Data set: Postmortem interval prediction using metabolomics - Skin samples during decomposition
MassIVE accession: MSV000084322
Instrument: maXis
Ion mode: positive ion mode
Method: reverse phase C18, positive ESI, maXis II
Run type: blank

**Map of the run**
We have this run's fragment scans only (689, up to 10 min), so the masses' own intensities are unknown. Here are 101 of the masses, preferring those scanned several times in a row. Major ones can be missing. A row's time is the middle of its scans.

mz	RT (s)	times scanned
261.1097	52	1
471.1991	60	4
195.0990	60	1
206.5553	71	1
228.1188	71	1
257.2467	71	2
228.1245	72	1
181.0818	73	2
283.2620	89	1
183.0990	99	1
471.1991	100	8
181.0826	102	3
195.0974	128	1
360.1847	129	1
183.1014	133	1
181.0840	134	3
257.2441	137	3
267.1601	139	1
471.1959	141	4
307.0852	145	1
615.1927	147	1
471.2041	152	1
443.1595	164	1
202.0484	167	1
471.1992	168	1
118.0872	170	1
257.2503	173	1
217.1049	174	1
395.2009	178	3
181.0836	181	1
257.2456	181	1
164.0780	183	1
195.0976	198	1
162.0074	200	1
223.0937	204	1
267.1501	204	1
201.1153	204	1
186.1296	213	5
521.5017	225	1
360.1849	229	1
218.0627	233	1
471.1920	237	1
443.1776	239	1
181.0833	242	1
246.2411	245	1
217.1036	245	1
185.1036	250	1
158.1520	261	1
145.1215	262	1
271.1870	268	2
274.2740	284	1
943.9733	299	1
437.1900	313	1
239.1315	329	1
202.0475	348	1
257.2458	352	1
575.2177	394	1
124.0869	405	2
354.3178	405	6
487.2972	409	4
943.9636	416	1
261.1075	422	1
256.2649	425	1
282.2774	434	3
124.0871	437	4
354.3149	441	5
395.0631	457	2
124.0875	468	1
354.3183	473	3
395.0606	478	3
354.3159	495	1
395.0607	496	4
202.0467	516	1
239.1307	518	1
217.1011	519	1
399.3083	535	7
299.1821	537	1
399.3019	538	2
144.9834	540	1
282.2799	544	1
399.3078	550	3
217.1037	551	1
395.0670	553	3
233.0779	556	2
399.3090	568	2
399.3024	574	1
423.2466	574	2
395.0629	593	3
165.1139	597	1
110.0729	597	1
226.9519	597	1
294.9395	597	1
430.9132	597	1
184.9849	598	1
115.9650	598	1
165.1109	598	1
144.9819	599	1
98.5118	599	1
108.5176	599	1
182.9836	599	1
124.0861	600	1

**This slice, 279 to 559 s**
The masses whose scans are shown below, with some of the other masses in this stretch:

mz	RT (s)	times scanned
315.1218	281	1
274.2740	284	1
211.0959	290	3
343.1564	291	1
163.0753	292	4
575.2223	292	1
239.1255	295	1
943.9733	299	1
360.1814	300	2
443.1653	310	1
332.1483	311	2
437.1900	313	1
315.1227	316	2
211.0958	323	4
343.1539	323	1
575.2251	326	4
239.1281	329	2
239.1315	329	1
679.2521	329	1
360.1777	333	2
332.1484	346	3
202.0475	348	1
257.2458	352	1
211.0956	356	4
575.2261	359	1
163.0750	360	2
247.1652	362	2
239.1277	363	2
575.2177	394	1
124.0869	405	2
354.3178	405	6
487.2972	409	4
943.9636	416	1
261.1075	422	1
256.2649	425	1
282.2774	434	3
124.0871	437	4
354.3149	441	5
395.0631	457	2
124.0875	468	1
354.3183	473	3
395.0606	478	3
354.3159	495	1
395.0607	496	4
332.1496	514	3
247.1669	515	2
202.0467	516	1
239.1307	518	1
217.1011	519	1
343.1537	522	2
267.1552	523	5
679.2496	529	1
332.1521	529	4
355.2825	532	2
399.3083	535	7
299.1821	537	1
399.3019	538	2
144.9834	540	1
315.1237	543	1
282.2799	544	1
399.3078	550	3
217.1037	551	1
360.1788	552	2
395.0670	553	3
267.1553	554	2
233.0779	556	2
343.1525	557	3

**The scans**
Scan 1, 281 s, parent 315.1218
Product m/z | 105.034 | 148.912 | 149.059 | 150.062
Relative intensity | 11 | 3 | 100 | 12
Likely Diethylene glycol dibenzoate, O=C(OCCOCCOC(=O)c1ccccc1)c1ccccc1 (C18H18O5, [M+H]+).
Ranked candidates for C18H18O5 [M+H]+: Diethylene glycol dibenzoate, O=C(OCCOCCOC(=O)c1ccccc1)c1ccccc1 0.84; other 0.16

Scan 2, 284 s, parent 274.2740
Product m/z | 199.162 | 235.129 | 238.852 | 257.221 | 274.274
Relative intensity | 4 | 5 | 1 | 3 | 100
Ion formula probably C16H36NO2+.

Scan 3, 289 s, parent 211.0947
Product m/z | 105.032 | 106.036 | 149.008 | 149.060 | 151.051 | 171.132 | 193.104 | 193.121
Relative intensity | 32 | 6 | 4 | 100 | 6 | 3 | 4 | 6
Fragments: 149.060 C9H9O2+, 105.032 C7H5O+. Likely 2-(2-Hydroxyethoxy)ethyl benzoate, O=C(OCCOCCO)c1ccccc1 (C11H14O4, [M+H]+).
Ranked candidates for C11H14O4 [M+H]+: 2-(2-Hydroxyethoxy)ethyl benzoate, O=C(OCCOCCO)c1ccccc1 0.74; other 0.26

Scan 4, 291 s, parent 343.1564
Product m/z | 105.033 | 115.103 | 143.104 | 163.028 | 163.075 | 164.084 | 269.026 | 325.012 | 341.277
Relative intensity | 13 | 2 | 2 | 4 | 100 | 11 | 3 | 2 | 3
[M+H]+ of C20H22O5; best candidate, uncertain: Di(propylene glycol) dibenzoate, CC(COCC(C)OC(=O)c1ccccc1)OC(=O)c1ccccc1. Likely class: Benzene and substituted derivatives.
Ranked candidates for C20H22O5 [M+H]+: Di(propylene glycol) dibenzoate, CC(COCC(C)OC(=O)c1ccccc1)OC(=O)c1ccccc1 0.60; 2-(2-benzoyloxypropoxy)propyl benzoate, CC(COC(=O)c1ccccc1)OCC(C)OC(=O)c1ccccc1 0.11; 3-(3-benzoyloxypropoxy)propyl benzoate, O=C(OCCCOCCCOC(=O)c1ccccc1)c1ccccc1 0.10; 2-(1-benzoyloxypropan-2-yloxy)propyl benzoate, CC(COC(=O)c1ccccc1)OC(C)COC(=O)c1ccccc1 0.09; other 0.10

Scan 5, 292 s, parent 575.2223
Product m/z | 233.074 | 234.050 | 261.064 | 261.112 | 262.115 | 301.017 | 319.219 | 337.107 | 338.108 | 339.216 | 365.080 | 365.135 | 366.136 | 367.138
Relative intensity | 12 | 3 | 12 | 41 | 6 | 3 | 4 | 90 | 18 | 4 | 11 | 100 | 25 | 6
Ion C31H36NaO9+, likely [M+Na]+ of C31H36O9; structure open.

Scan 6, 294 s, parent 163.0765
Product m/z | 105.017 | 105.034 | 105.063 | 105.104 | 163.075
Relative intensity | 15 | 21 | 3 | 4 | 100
The ion is C10H11O2+. A better scan would help confirm this.

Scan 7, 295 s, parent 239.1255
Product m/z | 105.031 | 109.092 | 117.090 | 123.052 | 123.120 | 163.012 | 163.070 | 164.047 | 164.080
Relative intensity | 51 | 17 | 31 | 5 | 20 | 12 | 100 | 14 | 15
The ion is C13H19O4+. A better scan would help confirm this. Some main peaks are unassigned, so the spectrum may be mixed.

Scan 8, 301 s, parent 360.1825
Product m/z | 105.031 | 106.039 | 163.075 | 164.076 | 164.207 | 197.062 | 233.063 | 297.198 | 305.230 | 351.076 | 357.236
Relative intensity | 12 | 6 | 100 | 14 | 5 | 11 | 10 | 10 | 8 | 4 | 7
[M+NH4]+ of C20H22O5; probably Di(propylene glycol) dibenzoate, CC(COCC(C)OC(=O)c1ccccc1)OC(=O)c1ccccc1 or a near isomer. Likely class: Benzene and substituted derivatives. A better scan would help confirm this.
Ranked candidates for C20H22O5 [M+NH4]+: Di(propylene glycol) dibenzoate, CC(COCC(C)OC(=O)c1ccccc1)OC(=O)c1ccccc1 0.46; 2-(2-benzoyloxypropoxy)propyl benzoate, CC(COC(=O)c1ccccc1)OCC(C)OC(=O)c1ccccc1 0.19; 2-(1-benzoyloxypropan-2-yloxy)propyl benzoate, CC(COC(=O)c1ccccc1)OC(C)COC(=O)c1ccccc1 0.09; 3-(3-benzoyloxypropoxy)propyl benzoate, O=C(OCCCOCCCOC(=O)c1ccccc1)c1ccccc1 0.08; other 0.18

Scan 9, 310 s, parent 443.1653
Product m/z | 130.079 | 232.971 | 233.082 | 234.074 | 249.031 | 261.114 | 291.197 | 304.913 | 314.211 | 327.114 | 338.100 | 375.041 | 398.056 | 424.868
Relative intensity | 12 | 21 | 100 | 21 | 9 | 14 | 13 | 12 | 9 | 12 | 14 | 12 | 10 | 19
Ion formula probably C22H28NaO8+. A better scan would help confirm this.

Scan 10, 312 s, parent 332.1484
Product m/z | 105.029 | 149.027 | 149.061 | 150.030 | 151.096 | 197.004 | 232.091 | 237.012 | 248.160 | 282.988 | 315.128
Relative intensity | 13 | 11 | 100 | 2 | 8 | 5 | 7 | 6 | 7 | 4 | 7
Likely Diethylene glycol dibenzoate, O=C(OCCOCCOC(=O)c1ccccc1)c1ccccc1 (C18H18O5, [M+NH4]+). Likely class: Benzene and substituted derivatives.
Ranked candidates for C18H18O5 [M+NH4]+: Diethylene glycol dibenzoate, O=C(OCCOCCOC(=O)c1ccccc1)c1ccccc1 0.83; other 0.17

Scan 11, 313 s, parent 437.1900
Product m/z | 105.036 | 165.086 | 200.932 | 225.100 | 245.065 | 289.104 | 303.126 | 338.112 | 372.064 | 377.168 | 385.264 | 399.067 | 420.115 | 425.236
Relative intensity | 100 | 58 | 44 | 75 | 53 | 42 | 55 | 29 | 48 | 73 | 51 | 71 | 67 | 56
Neutral losses: C2H4O2 to 377.168. Ion formula probably C24H30NaO6+. Another ion of the same compound would help confirm this.

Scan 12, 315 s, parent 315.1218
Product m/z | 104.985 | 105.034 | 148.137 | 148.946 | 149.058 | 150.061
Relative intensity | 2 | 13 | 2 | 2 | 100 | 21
Likely Diethylene glycol dibenzoate, O=C(OCCOCCOC(=O)c1ccccc1)c1ccccc1 (C18H18O5, [M+H]+). A better scan would help confirm this.
Ranked candidates for C18H18O5 [M+H]+: Diethylene glycol dibenzoate, O=C(OCCOCCOC(=O)c1ccccc1)c1ccccc1 0.83; other 0.17

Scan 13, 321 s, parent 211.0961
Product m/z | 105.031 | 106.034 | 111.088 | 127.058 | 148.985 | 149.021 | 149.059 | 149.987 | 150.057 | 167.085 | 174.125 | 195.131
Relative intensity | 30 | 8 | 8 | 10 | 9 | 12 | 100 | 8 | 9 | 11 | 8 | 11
Likely 2-(2-Hydroxyethoxy)ethyl benzoate, O=C(OCCOCCO)c1ccccc1 (C11H14O4, [M+H]+). Likely class: Benzene and substituted derivatives. A better scan would help confirm this.
Ranked candidates for C11H14O4 [M+H]+: 2-(2-Hydroxyethoxy)ethyl benzoate, O=C(OCCOCCO)c1ccccc1 0.77; other 0.23

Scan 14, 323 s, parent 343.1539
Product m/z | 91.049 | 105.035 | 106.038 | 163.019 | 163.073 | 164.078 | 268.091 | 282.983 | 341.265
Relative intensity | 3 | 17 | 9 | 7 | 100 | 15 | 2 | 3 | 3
The ion is C20H23O5+. A better scan would help confirm this. Some main peaks are unassigned, so the spectrum may be mixed.

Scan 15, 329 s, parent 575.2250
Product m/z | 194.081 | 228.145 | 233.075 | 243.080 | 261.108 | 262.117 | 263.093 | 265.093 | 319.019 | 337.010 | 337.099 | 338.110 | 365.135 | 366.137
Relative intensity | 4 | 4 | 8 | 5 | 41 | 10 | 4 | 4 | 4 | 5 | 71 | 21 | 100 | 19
Ion C31H36NaO9+, likely [M+Na]+ of C31H36O9; structure open.

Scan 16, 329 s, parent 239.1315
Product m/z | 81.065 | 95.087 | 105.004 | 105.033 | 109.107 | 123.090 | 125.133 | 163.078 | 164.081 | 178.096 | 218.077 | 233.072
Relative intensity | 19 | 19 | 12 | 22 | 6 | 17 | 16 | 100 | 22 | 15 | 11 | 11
By mass alone: 125.133 C9H17+, 95.087 C7H11+. No formula scored well. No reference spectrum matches.

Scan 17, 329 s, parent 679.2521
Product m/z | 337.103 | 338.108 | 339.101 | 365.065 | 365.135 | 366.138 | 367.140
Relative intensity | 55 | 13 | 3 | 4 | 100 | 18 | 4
Tentative formulas, best first: C33H43O15+, score 0.15. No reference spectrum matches.

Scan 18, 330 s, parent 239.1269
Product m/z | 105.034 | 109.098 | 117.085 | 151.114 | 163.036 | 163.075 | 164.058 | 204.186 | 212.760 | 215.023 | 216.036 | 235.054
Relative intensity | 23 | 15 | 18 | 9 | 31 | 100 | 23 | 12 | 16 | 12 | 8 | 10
The ion is C13H19O4+. A better scan would help confirm this.

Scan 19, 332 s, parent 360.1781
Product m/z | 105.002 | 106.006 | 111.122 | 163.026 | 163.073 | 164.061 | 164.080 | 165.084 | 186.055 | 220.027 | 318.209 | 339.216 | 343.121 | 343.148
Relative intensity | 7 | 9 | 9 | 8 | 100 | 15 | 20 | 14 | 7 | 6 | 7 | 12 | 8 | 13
The ion is C20H26NO5+. A better scan would help confirm this. Some main peaks are unassigned, so the spectrum may be mixed.

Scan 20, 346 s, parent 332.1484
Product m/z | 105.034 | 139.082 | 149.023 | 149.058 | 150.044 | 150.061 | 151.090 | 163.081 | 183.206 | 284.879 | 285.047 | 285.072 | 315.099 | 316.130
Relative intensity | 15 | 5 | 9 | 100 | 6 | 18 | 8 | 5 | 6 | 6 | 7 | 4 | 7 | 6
Ion formula probably C18H22NO5+. A better scan would help confirm this. Some main peaks are unassigned, so the spectrum may be mixed.

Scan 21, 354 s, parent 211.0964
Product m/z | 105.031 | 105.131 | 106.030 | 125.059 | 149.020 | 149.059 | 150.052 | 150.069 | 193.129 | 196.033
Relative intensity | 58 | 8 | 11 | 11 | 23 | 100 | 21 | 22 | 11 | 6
Likely 2-(2-Hydroxyethoxy)ethyl benzoate, O=C(OCCOCCO)c1ccccc1 (C11H14O4, [M+H]+). Likely class: Benzene and substituted derivatives. A better scan would help confirm this.
Ranked candidates for C11H14O4 [M+H]+: 2-(2-Hydroxyethoxy)ethyl benzoate, O=C(OCCOCCO)c1ccccc1 0.77; other 0.23

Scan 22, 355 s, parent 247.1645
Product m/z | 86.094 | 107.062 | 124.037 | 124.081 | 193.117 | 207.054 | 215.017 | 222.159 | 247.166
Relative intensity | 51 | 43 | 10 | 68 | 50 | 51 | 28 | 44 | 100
Ion formula probably C14H24NaO2+. Another ion of the same compound would help confirm this. Some main peaks are unassigned, so the spectrum may be mixed.

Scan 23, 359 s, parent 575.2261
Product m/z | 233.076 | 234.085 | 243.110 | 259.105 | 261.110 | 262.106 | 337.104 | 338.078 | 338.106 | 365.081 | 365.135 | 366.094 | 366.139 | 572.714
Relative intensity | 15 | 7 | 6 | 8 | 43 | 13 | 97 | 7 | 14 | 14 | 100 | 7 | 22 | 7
Fragment formulas: 365.081 C15H18NaO9+, 259.105 C8H19O9+, 233.076 C11H14NaO4+. Ion C31H36NaO9+, likely [M+Na]+ of C31H36O9; structure open.

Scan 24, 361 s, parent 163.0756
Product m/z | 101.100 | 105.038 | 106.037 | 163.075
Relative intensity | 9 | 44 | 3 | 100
The ion is C10H11O2+. A better scan would help confirm this.

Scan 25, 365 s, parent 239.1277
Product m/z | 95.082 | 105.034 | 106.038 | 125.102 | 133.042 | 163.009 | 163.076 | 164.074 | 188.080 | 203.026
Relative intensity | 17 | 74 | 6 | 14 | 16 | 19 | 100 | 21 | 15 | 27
Ion C13H19O4+, likely [M+H]+ of C13H18O4; structure open. Likely class: Benzene and substituted derivatives. A better scan would help confirm this.

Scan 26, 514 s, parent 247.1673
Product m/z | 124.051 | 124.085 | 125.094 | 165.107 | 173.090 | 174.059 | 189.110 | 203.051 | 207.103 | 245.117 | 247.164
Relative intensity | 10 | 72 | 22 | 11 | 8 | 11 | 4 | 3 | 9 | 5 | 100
Ion formula probably C12H19N6+. A better scan would help confirm this.

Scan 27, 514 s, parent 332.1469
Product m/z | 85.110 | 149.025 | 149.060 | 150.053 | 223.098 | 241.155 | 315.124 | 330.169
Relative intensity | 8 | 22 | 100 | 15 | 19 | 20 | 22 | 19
Neutral losses: NH3 to 315.124. Fragment formulas: 149.060 C9H9O2+, 149.025 C8H5O3+. Ion C18H22NO5+, likely [M+NH4]+ of C18H18O5; structure open.
Ranked candidates for C18H18O5 [M+NH4]+: Diethylene glycol dibenzoate, O=C(OCCOCCOC(=O)c1ccccc1)c1ccccc1 0.25; other 0.75

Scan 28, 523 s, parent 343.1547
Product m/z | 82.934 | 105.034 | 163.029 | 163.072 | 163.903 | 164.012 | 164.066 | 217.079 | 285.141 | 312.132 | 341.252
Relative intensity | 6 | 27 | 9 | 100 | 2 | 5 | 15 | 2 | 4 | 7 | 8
The ion is C20H23O5+. A better scan would help confirm this. Some main peaks are unassigned, so the spectrum may be mixed.

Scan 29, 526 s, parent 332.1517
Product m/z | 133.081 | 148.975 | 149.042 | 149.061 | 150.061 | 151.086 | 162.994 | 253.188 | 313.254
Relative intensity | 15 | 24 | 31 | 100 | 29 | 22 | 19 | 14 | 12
The ion is C18H22NO5+. A better scan would help confirm this. Some main peaks are unassigned, so the spectrum may be mixed.

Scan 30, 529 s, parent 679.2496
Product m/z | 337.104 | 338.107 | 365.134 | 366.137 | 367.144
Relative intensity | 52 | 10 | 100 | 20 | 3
Tentative formulas, best first: C40H39O10+, score 0.19. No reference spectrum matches.

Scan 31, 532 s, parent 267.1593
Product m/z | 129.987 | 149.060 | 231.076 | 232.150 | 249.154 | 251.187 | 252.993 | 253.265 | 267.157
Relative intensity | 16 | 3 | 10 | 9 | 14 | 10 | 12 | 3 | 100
Ion formula probably C15H23O4+. A better scan would help confirm this.

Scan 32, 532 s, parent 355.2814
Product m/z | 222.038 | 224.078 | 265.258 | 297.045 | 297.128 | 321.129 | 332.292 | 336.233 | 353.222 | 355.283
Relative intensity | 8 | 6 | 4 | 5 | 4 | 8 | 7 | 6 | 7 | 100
Ion formula probably C21H39O4+. A better scan would help confirm this.

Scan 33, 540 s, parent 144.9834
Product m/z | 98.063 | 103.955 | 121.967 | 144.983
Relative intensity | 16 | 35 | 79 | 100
Ion formula probably C5H2N2NaS+. A better scan would help confirm this. Some main peaks are unassigned, so the spectrum may be mixed.

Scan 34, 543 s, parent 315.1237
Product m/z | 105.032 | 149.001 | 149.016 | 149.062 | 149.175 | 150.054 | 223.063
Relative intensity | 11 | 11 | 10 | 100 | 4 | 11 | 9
Ion formula probably C18H19O5+. A better scan would help confirm this. Some main peaks are unassigned, so the spectrum may be mixed.

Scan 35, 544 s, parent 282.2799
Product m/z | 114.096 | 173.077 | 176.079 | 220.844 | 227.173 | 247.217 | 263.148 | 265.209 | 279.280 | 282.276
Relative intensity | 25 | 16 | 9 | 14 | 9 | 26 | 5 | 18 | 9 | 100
Ion formula probably C18H36NO+. A better scan would help confirm this.

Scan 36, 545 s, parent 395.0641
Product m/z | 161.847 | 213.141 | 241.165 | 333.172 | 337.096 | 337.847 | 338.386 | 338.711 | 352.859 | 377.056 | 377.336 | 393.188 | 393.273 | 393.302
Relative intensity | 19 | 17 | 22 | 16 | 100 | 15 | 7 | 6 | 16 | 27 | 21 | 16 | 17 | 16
Neutral losses: H2O to 377.056. Tentative formulas, best first: C18H14F3N2O3S+, score 0.18. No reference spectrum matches.

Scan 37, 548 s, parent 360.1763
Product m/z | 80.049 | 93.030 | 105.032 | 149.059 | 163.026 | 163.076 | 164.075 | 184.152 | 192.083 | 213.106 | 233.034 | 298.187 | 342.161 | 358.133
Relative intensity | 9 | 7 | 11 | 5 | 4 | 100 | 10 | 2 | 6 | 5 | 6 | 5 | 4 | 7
[M+NH4]+ of C20H22O5; best candidate, uncertain: Di(propylene glycol) dibenzoate, CC(COCC(C)OC(=O)c1ccccc1)OC(=O)c1ccccc1. Likely class: Benzene and substituted derivatives.
Ranked candidates for C20H22O5 [M+NH4]+: Di(propylene glycol) dibenzoate, CC(COCC(C)OC(=O)c1ccccc1)OC(=O)c1ccccc1 0.60; 2-(2-benzoyloxypropoxy)propyl benzoate, CC(COC(=O)c1ccccc1)OCC(C)OC(=O)c1ccccc1 0.14; 2-(1-benzoyloxypropan-2-yloxy)propyl benzoate, CC(COC(=O)c1ccccc1)OC(C)COC(=O)c1ccccc1 0.06; 3-(3-benzoyloxypropoxy)propyl benzoate, O=C(OCCCOCCCOC(=O)c1ccccc1)c1ccccc1 0.04; other 0.16

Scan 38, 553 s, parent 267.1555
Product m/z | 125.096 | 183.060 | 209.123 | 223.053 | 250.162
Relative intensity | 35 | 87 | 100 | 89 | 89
Ion formula probably C15H23O4+. A better scan would help confirm this.

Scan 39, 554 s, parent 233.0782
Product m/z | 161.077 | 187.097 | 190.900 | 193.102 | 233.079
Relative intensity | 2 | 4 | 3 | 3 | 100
Ion formula probably C13H13O4+. Possibly formed in the source.

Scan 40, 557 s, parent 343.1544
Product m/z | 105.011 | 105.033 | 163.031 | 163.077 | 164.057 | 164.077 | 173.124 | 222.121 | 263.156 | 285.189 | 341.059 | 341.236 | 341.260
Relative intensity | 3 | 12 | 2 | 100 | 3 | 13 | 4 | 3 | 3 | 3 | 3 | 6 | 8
The ion is C20H23O5+. A better scan would help confirm this. Some main peaks are unassigned, so the spectrum may be mixed.

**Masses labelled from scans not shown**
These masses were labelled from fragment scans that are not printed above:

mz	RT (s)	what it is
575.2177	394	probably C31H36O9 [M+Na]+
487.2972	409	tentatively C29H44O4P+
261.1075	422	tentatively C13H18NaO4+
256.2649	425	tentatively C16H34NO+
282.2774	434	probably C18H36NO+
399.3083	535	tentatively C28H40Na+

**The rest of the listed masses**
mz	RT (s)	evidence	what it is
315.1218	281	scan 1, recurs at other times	likely Diethylene glycol dibenzoate, C18H18O5 [M+H]+, usually a lab contaminant (perhaps background, or a peak's tail)
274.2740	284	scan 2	tentatively C16H36NO2+
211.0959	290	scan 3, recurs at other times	likely 2-(2-Hydroxyethoxy)ethyl benzoate, C11H14O4 [M+H]+, usually a lab contaminant (perhaps background, or a peak's tail)
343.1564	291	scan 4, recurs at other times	tentatively Di(propylene glycol) dibenzoate, C20H22O5 [M+H]+, usually a lab contaminant (perhaps background, or a peak's tail)
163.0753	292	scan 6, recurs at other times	probably C10H11O2+ (perhaps background, or a peak's tail)
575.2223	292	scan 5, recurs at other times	probably C31H36O9 [M+Na]+ (perhaps background, or a peak's tail)
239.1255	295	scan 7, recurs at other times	probably C13H19O4+ (the spectrum may be mixed) (perhaps background, or a peak's tail)
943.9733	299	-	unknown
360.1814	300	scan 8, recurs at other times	likely Di(propylene glycol) dibenzoate or an isomer, C20H22O5 [M+NH4]+, usually a lab contaminant (perhaps background, or a peak's tail)
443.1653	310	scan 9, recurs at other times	tentatively C22H28NaO8+ (perhaps background, or a peak's tail)
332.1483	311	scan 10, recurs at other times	likely Diethylene glycol dibenzoate, C18H18O5 [M+NH4]+, usually a lab contaminant (perhaps background, or a peak's tail)
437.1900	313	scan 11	tentatively C24H30NaO6+
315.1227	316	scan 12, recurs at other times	likely Diethylene glycol dibenzoate, C18H18O5 [M+H]+, usually a lab contaminant (perhaps background, or a peak's tail)
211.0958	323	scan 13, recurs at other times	likely 2-(2-Hydroxyethoxy)ethyl benzoate, C11H14O4 [M+H]+, usually a lab contaminant (perhaps background, or a peak's tail)
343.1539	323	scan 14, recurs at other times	probably C20H23O5+ (the spectrum may be mixed) (perhaps background, or a peak's tail)
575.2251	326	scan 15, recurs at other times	probably C31H36O9 [M+Na]+ (perhaps background, or a peak's tail)
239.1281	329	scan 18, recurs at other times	probably C13H19O4+ (perhaps background, or a peak's tail)
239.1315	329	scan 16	unknown
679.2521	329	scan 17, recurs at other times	unknown (perhaps background, or a peak's tail)
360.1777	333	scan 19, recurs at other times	probably C20H26NO5+ (the spectrum may be mixed) (perhaps background, or a peak's tail)
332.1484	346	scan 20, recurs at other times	tentatively C18H22NO5+ (the spectrum may be mixed) (perhaps background, or a peak's tail)
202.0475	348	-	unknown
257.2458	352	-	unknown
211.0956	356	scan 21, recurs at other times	likely 2-(2-Hydroxyethoxy)ethyl benzoate, C11H14O4 [M+H]+, usually a lab contaminant (perhaps background, or a peak's tail)
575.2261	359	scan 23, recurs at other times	probably C31H36O9 [M+Na]+ (perhaps background, or a peak's tail)
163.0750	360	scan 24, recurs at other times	probably C10H11O2+ (perhaps background, or a peak's tail)
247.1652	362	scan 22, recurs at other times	tentatively C14H24NaO2+ (the spectrum may be mixed) (perhaps background, or a peak's tail)
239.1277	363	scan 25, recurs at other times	probably C13H18O4 [M+H]+ (perhaps background, or a peak's tail)
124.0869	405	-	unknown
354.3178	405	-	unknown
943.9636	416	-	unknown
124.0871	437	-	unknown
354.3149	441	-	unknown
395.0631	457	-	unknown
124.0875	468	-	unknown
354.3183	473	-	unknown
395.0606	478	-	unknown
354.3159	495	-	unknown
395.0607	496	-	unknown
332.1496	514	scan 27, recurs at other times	probably C18H18O5 [M+NH4]+ (perhaps background, or a peak's tail)
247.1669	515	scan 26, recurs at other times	tentatively C12H19N6+ (perhaps background, or a peak's tail)
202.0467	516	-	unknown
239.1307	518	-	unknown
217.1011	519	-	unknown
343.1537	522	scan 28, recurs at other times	probably C20H23O5+ (the spectrum may be mixed) (perhaps background, or a peak's tail)
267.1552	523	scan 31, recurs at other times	tentatively C15H23O4+ (perhaps background, or a peak's tail)
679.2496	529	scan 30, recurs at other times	unknown (perhaps background, or a peak's tail)
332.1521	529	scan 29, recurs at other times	probably C18H22NO5+ (the spectrum may be mixed) (perhaps background, or a peak's tail)
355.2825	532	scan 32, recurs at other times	tentatively C21H39O4+ (perhaps background, or a peak's tail)
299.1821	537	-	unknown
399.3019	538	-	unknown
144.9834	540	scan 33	tentatively C5H2N2NaS+ (the spectrum may be mixed)
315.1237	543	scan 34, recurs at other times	tentatively C18H19O5+ (the spectrum may be mixed) (perhaps background, or a peak's tail)
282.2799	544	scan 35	tentatively C18H36NO+
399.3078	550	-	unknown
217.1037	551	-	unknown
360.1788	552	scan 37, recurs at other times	tentatively Di(propylene glycol) dibenzoate, C20H22O5 [M+NH4]+, usually a lab contaminant (perhaps background, or a peak's tail)
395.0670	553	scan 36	unknown
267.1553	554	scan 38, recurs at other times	tentatively C15H23O4+ (perhaps background, or a peak's tail)
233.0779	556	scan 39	tentatively C13H13O4+
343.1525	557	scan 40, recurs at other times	probably C20H23O5+ (the spectrum may be mixed) (perhaps background, or a peak's tail)